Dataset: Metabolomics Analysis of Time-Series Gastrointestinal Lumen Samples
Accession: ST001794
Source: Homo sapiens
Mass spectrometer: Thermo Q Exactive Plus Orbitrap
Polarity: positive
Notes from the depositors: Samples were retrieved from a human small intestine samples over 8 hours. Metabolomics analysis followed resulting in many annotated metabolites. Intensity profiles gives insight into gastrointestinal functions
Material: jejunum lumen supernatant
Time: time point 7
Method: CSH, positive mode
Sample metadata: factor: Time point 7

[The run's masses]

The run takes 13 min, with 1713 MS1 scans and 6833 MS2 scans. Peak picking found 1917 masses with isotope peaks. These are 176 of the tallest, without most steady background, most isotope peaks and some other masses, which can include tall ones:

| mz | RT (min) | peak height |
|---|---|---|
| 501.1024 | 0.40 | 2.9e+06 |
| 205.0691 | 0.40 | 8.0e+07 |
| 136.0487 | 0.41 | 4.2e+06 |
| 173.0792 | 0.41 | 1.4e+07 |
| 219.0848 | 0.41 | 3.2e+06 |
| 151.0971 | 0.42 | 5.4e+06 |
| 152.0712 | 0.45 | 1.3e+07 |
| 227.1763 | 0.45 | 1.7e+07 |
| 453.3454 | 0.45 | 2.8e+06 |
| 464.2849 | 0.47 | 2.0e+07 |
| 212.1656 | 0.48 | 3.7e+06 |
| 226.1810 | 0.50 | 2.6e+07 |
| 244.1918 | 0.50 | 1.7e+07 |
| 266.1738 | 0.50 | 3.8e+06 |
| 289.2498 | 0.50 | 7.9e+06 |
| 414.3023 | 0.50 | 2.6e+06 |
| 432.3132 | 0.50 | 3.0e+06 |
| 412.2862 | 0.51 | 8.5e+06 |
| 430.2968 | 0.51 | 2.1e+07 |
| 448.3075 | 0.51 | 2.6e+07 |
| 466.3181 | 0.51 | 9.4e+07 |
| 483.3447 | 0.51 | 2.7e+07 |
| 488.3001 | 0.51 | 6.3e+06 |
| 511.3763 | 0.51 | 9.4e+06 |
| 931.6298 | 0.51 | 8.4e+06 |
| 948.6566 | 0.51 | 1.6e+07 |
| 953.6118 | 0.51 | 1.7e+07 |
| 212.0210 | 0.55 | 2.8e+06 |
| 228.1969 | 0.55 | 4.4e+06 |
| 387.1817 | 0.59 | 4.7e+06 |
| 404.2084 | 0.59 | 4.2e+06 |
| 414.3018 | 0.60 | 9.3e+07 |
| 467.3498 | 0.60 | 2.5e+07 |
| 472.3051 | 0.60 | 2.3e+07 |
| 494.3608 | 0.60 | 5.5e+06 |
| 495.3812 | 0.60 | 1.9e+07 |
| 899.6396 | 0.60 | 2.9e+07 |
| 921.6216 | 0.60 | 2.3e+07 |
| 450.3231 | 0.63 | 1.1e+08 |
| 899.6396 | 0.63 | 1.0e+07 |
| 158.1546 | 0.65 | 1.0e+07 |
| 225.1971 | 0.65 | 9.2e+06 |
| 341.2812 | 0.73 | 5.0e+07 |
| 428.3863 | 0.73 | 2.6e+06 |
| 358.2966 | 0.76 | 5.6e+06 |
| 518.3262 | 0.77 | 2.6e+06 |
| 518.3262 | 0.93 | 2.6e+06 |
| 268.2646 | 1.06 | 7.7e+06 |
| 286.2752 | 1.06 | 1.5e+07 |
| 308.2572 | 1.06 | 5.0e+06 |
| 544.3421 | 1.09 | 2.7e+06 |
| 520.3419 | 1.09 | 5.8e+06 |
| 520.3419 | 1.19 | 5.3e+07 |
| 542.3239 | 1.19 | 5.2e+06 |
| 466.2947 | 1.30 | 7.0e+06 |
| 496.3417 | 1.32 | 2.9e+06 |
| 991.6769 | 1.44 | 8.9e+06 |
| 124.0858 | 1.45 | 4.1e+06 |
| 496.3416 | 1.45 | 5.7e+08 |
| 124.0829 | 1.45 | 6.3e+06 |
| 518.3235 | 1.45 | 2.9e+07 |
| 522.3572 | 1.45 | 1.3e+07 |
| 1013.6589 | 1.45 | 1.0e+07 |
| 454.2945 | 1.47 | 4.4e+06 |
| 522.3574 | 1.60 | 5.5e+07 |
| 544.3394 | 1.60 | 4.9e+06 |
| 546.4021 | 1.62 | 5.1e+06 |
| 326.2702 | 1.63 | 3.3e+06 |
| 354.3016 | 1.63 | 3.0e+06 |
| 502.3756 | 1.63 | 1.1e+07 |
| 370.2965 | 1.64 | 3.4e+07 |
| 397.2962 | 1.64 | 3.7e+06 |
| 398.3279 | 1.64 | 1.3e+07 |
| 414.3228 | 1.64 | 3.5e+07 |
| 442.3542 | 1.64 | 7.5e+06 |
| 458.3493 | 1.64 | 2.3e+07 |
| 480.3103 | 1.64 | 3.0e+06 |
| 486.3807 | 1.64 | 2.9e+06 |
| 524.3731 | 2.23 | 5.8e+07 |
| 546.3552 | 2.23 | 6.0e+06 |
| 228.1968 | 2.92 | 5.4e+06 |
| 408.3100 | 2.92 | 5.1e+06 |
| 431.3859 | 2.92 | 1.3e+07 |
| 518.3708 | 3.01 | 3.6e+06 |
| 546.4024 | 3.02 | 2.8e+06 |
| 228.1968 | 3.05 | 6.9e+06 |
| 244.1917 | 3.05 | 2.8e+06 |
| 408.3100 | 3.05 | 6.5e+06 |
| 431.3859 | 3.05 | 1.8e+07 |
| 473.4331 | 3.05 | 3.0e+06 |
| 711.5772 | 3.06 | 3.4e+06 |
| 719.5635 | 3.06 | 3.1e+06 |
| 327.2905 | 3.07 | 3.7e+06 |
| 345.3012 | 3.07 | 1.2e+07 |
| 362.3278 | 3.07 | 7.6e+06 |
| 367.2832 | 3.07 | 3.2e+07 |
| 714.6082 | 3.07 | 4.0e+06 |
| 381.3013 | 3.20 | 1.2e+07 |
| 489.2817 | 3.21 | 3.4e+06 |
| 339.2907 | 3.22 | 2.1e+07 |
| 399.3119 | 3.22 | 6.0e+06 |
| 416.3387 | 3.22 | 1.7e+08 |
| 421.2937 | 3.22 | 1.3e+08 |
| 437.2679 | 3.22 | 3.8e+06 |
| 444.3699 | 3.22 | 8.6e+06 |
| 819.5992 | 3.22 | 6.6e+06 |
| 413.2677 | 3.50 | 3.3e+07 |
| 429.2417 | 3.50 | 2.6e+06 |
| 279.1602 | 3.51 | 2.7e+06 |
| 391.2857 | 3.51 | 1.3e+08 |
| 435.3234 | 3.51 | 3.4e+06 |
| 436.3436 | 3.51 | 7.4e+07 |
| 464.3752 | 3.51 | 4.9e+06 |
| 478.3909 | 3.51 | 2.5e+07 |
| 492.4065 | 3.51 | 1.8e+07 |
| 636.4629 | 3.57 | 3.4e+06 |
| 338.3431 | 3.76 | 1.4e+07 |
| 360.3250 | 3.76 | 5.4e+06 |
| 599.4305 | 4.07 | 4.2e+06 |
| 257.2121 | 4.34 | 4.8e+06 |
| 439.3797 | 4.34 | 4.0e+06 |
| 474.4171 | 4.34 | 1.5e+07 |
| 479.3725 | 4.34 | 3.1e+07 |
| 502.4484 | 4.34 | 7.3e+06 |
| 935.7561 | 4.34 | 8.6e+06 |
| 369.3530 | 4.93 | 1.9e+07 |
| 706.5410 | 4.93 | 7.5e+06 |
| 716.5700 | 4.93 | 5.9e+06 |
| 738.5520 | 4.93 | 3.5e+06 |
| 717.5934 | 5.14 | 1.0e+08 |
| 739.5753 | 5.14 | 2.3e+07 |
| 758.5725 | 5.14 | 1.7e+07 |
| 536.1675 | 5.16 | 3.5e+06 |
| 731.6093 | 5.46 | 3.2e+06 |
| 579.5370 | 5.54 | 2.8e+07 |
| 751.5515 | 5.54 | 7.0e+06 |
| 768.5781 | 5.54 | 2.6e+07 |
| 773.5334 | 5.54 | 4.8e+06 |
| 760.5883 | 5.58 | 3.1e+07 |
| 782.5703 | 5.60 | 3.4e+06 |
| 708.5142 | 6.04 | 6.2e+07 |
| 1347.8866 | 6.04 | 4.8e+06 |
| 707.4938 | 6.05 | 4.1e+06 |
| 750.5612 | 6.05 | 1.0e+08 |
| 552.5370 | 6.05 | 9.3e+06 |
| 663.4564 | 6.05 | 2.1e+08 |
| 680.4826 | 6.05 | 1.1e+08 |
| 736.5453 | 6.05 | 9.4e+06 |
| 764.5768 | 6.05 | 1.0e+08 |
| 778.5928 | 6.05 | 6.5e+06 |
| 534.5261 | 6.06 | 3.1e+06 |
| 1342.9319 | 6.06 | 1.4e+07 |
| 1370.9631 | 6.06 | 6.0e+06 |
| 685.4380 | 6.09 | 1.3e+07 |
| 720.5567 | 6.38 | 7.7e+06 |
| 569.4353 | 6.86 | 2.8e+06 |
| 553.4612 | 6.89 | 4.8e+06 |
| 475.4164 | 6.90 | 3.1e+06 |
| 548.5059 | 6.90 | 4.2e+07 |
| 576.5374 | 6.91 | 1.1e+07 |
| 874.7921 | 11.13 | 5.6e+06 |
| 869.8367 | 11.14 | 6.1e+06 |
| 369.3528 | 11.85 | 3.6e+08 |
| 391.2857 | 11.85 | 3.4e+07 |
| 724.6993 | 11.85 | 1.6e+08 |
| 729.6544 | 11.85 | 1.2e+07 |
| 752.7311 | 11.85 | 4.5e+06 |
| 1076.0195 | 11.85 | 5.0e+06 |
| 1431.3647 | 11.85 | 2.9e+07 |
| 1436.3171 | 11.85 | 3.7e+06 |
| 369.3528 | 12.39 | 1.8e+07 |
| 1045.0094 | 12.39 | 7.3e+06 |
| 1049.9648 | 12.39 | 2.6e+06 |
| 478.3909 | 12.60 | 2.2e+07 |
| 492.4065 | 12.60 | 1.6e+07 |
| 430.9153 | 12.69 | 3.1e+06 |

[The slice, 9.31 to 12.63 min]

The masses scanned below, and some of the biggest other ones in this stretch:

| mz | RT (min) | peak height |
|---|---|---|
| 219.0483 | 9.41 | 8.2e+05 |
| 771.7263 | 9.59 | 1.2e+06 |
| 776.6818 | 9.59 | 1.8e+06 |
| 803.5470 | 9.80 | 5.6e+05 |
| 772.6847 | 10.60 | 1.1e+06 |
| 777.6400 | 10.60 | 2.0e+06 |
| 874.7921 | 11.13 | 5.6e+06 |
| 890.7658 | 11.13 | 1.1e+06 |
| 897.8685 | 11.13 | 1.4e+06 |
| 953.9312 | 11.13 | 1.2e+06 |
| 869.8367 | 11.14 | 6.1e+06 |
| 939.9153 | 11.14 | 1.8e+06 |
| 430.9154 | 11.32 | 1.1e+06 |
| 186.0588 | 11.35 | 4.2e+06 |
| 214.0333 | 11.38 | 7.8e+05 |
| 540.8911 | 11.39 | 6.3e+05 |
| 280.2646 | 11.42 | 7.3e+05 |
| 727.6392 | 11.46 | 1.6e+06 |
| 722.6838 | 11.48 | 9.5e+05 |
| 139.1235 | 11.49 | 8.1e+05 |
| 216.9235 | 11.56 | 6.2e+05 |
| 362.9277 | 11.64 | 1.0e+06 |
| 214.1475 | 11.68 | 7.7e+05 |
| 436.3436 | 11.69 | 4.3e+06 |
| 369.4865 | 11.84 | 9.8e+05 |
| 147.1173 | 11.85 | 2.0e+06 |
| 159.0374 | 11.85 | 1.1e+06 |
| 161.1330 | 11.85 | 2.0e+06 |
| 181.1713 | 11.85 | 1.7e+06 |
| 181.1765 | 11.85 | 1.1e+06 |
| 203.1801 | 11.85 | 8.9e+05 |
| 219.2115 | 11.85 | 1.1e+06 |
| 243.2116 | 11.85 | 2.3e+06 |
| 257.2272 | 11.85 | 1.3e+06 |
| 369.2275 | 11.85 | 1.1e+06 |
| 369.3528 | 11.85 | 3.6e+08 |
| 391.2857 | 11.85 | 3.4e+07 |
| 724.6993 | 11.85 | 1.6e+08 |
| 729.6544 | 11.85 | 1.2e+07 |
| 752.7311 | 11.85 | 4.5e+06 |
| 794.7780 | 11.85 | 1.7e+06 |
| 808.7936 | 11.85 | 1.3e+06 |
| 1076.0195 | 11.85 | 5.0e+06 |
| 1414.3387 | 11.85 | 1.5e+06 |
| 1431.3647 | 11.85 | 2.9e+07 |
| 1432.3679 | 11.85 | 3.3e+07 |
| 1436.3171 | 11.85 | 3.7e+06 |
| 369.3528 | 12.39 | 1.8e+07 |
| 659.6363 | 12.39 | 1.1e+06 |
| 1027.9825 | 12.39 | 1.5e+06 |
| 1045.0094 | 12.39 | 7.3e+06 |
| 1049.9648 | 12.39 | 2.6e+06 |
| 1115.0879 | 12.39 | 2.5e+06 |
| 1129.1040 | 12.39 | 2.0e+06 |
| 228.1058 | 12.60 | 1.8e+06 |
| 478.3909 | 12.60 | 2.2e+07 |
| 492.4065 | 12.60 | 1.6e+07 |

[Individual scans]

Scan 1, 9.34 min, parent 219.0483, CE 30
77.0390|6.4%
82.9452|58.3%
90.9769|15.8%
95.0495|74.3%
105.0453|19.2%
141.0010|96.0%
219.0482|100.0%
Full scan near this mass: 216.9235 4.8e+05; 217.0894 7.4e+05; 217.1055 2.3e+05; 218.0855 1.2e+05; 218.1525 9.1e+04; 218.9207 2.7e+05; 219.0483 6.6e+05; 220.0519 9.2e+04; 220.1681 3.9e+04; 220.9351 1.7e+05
[M+H]+ of C12H10O2S, probably Diphenylsulfone, O=S(=O)(c1ccccc1)c1ccccc1. Likely class: Benzene and substituted derivatives. A better scan would help confirm this.
Candidates for C12H10O2S [M+H]+, with the chance of each:
  Diphenylsulfone, O=S(=O)(c1ccccc1)c1ccccc1: 0.85
  none of these: 0.15
Fragment ions:
  m/z 219.0482 precursor
  m/z 141.0010 C6H5O2S+ (C6H6 lost)
  m/z 95.0495 C6H7O+ (C6H4OS lost)
  m/z 77.0390 C6H5+ phenyl

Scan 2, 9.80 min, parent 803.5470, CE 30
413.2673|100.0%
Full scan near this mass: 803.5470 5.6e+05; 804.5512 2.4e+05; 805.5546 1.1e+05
Best ion formula, uncertain: C48H76NaO8+.
Fragment ions:
  m/z 413.2673 C24H38NaO4+

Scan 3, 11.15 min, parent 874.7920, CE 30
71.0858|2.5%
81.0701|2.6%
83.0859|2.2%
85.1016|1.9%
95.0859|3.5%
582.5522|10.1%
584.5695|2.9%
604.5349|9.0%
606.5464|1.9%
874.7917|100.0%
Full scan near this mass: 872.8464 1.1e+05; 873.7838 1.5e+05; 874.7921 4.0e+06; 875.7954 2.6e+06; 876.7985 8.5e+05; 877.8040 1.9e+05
Fragments with one fitting formula: 95.0859 C7H11+, 85.1016 C6H13+, 83.0859 C6H11+, 81.0701 C6H9+, 71.0858 C5H11+.

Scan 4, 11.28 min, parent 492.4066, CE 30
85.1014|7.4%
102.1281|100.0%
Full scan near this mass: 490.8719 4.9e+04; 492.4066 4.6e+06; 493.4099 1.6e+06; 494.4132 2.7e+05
Best ion formula, uncertain: C30H54NO4+.
Fragment ions:
  m/z 102.1281 C6H16N+
  m/z 85.1014 C6H13+

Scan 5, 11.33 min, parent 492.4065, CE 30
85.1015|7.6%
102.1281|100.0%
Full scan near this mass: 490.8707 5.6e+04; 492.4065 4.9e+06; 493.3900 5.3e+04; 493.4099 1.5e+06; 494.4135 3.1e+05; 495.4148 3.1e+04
Best ion formula, uncertain: C30H54NO4+.
Fragment ions:
  m/z 102.1281 C6H16N+
  m/z 85.1015 C6H13+

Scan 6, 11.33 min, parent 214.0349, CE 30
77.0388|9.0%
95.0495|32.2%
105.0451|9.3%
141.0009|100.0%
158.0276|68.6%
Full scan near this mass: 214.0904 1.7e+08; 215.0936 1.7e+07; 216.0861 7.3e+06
Not annotated. The spectrum may be mixed.

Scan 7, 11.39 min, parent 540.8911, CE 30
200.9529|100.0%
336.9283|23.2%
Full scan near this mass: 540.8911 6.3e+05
Likely inorganic or metal-containing ion.

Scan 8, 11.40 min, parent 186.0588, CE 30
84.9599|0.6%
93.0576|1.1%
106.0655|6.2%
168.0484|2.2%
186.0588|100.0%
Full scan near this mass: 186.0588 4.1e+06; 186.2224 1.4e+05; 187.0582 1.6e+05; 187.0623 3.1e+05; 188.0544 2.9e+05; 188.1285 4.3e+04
Best ion formula, uncertain: C8H12NO2S+. This spectrum alone may not be enough to confirm it.
Fragment ions:
  m/z 186.0588 precursor
  m/z 168.0484 C8H10NOS+ (H2O lost)
  m/z 106.0655 C7H8N+ (CH4O2S lost)
  m/z 93.0576 C6H7N+•

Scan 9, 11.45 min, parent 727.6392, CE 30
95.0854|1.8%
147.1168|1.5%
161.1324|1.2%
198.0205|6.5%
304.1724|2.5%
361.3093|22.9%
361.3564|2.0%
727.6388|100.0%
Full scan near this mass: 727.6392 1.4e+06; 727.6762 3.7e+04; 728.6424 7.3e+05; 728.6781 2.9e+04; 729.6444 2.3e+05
A weak lead: CE 22:2, C49H84O2, [M+Na]+. Another ion of the same compound would help confirm this.
Fragment ions:
  m/z 727.6388 precursor
  m/z 361.3093 C22H42NaO2+
  m/z 161.1324 C12H17+
  m/z 147.1168 C11H15+
  m/z 95.0854 C7H11+

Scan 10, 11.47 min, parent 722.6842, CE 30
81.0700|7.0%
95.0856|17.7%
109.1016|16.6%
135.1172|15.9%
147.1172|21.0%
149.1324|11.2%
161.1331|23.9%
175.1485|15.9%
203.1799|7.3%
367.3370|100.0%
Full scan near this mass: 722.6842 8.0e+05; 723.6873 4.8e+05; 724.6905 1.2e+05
Appears at about the same time as scan 9, and together they fit one molecule, C49H84O2, as [M+Na]+ there and [M+NH4]+ here. A weak lead: CE 22:2, C49H84O2, [M+NH4]+.
Fragment ions:
  m/z 367.3370 C27H43+
  m/z 203.1799 C15H23+
  m/z 175.1485 C13H19+
  m/z 161.1331 C12H17+
  m/z 149.1324 C11H17+
  m/z 147.1172 C11H15+
  m/z 135.1172 C10H15+
  m/z 109.1016 C8H13+
  m/z 95.0856 C7H11+
  m/z 81.0700 C6H9+

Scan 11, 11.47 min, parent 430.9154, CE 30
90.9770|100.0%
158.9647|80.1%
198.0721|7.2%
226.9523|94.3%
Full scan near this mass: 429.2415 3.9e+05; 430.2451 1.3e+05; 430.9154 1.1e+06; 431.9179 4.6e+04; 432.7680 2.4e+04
Likely salt cluster ion.

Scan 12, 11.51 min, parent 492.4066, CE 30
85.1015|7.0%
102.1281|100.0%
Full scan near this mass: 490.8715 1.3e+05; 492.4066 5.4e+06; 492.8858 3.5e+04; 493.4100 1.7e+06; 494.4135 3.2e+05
Best ion formula, uncertain: C30H54NO4+.
Fragment ions:
  m/z 102.1281 C6H16N+
  m/z 85.1015 C6H13+

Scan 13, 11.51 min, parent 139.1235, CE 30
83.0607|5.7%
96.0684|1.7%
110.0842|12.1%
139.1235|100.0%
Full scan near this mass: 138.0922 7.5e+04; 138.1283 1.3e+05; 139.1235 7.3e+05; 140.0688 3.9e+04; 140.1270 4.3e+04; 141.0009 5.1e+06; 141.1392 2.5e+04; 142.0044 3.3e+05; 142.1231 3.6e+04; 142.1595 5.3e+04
Ion formula C8H15N2+; adduct and structure open.
Candidates, with the chance of each:
  C4mim, CCCCn1cc[n+](C)c1 as [M]+: 0.20
  5-butan-2-yl-2-methyl-1H-imidazole, CCC(C)c1cnc(C)[nH]1 as [M+H]+: 0.09
  5-butan-2-yl-1-methylimidazole, CCC(C)c1cncn1C as [M+H]+: 0.05
  none of these: 0.66
Fragment ions:
  m/z 139.1235 precursor
  m/z 83.0607 C4H7N2+ (C4H8 lost)

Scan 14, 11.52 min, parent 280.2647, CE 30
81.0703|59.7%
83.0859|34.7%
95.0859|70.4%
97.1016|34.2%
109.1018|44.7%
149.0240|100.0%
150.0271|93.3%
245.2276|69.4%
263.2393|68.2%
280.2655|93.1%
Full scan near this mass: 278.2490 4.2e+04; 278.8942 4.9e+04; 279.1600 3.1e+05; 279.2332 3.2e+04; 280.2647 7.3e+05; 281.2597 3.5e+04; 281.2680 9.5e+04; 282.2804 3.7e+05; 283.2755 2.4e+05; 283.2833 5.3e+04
Ion formula C18H34NO+; adduct and structure open. Likely class: Fatty Acyls.
Fragment ions:
  m/z 280.2655 precursor
  m/z 245.2276 C18H29+ (H2O + NH3 lost)
  m/z 109.1018 C8H13+ (C10H21NO lost)
  m/z 97.1016 C7H13+ (C11H21NO lost)
  m/z 95.0859 C7H11+ (C11H23NO lost)
  m/z 83.0859 C6H11+ (C12H23NO lost)
  m/z 81.0703 C6H9+ (C12H25NO lost)

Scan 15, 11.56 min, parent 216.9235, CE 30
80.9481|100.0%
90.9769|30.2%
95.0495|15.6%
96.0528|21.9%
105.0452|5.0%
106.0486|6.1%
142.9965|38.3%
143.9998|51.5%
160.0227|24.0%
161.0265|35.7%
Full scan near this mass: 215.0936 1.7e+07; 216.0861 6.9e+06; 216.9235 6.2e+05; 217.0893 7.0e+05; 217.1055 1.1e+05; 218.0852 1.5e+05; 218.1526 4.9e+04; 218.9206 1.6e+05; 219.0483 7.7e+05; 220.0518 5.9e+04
Probably not a sample metabolite as such: salt cluster ion, C2O2ClF3Na3+. The spectrum may be mixed.

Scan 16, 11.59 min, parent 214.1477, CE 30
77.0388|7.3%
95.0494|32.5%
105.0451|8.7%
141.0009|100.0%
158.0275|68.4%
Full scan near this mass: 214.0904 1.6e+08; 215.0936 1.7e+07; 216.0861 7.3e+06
Unassigned. The spectrum may be mixed.

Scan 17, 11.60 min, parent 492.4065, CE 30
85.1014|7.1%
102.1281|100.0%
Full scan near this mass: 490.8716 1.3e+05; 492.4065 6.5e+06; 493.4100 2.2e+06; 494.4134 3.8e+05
Best ion formula, uncertain: C30H54NO4+.
Fragment ions:
  m/z 102.1281 C6H16N+
  m/z 85.1014 C6H13+

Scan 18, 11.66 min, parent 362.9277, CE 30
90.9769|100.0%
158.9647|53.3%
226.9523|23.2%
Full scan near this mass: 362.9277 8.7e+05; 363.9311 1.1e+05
Likely salt cluster ion.

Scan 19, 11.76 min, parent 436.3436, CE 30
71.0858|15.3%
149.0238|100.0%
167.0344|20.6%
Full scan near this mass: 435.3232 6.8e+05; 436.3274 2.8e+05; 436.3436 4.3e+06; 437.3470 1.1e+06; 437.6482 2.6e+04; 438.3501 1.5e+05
Ion C26H46NO4+, likely [M+NH4]+ of C26H42O4; structure open. Likely class: Benzene and substituted derivatives.
Candidates for C26H42O4 [M+NH4]+, with the chance of each:
  Dinonyl phthalate, CCCCCCCCCOC(=O)c1ccccc1C(=O)OCCCCCCCCC: 0.11
  Octyl decyl phthalate, CCCCCCCCCCOC(=O)c1ccccc1C(=O)OCCCCCCCC: 0.05
  1-O-heptyl 2-O-undecyl benzene-1,2-dicarboxylate, CCCCCCCCCCCOC(=O)c1ccccc1C(=O)OCCCCCCC: 0.04
  bis(2-ethylheptyl) benzene-1,2-dicarboxylate, CCCCCC(CC)COC(=O)c1ccccc1C(=O)OCC(CC)CCCCC: 0.03
  none of these: 0.77
Fragment ions:
  m/z 167.0344 C8H7O4+
  m/z 149.0238 C8H5O3+
  m/z 71.0858 C5H11+

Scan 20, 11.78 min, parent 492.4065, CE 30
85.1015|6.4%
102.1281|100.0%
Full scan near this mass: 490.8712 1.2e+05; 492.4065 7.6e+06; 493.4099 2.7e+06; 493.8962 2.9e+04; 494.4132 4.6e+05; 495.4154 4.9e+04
Best ion formula, uncertain: C30H54NO4+.
Fragment ions:
  m/z 102.1281 C6H16N+
  m/z 85.1015 C6H13+

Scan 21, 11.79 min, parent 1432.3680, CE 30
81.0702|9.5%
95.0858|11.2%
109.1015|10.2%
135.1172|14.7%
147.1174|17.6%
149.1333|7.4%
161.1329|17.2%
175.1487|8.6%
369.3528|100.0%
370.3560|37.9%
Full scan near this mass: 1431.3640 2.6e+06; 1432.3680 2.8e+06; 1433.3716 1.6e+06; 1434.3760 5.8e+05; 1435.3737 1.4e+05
Fragments with one fitting formula: 161.1329 C12H17+, 149.1333 C11H17+, 147.1174 C11H15+, 135.1172 C10H15+, 109.1015 C8H13+, 95.0858 C7H11+, 81.0702 C6H9+.

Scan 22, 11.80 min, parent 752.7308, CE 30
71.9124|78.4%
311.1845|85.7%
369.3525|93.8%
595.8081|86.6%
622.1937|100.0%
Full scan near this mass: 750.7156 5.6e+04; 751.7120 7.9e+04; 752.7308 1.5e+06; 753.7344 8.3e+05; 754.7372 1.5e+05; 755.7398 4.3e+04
Level 3: CE 24:1 | C51H90O2 | [M+NH4]+. The chain is known only by its carbons and double bonds.
Fragment ions:
  m/z 369.3525 C27H45+

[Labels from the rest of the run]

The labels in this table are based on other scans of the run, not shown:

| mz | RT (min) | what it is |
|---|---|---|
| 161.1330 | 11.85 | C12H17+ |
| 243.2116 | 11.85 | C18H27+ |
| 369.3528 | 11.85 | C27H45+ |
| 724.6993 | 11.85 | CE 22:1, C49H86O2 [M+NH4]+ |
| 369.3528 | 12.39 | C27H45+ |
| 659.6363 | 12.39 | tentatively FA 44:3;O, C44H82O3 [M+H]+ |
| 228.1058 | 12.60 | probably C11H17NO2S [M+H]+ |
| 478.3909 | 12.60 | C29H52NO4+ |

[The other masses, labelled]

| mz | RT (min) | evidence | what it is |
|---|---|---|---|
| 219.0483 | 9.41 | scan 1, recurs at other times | likely Diphenylsulfone, C12H10O2S [M+H]+, usually a lab contaminant (perhaps background, or a peak's tail) |
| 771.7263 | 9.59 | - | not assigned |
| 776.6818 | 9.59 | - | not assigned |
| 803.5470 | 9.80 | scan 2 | tentatively C48H76NaO8+ |
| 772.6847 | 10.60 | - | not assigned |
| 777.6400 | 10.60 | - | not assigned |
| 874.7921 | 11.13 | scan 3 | not assigned |
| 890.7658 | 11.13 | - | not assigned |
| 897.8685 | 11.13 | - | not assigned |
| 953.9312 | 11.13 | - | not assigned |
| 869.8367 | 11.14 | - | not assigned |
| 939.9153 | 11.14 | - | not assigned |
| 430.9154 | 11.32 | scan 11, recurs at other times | probably a salt cluster ion (perhaps background, or a peak's tail) |
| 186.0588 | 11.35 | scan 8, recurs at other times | tentatively C8H12NO2S+ (perhaps background, or a peak's tail) |
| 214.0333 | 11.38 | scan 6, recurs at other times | not assigned (perhaps background, or a peak's tail) |
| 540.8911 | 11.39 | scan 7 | probably an inorganic or metal-containing ion |
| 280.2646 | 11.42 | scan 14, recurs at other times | C18H34NO+ (perhaps background, or a peak's tail) |
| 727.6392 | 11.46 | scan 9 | tentatively CE 22:2, C49H84O2 [M+Na]+ |
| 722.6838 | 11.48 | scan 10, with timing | probably [M+NH4]+ of the molecule that gives 727.6392 (tentatively CE 22:2) |
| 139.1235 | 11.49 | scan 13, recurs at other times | C8H15N2+ (perhaps background, or a peak's tail) |
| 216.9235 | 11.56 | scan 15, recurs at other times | probably a salt cluster ion (perhaps background, or a peak's tail) |
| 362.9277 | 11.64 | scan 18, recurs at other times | probably a salt cluster ion (perhaps background, or a peak's tail) |
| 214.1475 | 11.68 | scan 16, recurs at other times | not assigned (perhaps background, or a peak's tail) |
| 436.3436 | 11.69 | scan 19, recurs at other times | probably C26H42O4 [M+NH4]+ (perhaps background, or a peak's tail) |
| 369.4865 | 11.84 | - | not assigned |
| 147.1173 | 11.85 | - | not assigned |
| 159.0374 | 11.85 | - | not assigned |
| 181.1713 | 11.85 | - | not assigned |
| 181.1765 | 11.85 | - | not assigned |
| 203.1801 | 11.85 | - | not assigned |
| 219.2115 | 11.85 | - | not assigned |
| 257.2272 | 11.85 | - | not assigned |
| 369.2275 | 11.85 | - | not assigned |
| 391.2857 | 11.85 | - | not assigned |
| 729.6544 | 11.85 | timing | probably [M+Na]+ of the molecule that gives 724.6993 (CE 22:1) |
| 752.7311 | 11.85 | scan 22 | CE 24:1, C51H90O2 [M+NH4]+ |
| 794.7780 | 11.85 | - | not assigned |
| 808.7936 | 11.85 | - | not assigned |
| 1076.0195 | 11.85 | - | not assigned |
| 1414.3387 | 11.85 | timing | probably [2M+H]+ of the molecule that gives 724.6993 (CE 22:1) |
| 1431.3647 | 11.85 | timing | probably [2M+NH4]+ of the molecule that gives 724.6993 (CE 22:1) |
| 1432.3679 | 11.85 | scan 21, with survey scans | probably an isotope peak of 1431.3647 |
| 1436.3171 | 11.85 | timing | probably [2M+Na]+ of the molecule that gives 724.6993 (CE 22:1) |
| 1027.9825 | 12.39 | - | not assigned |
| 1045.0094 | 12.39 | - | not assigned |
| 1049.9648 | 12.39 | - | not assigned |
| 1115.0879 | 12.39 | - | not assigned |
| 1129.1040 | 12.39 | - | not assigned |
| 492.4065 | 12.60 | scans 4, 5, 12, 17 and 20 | tentatively C30H54NO4+ |

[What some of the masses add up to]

- At 11.46 min, 2 masses probably come from one molecule, tentatively CE 22:2 (C49H84O2): 727.6392 [M+Na]+ and 722.6838 [M+NH4]+.
- At 11.85 min, 5 masses probably come from one molecule, CE 22:1 (C49H86O2): 724.6993 [M+NH4]+, 729.6544 [M+Na]+, 1414.3387 [2M+H]+, 1436.3171 [2M+Na]+ and 1431.3647 [2M+NH4]+.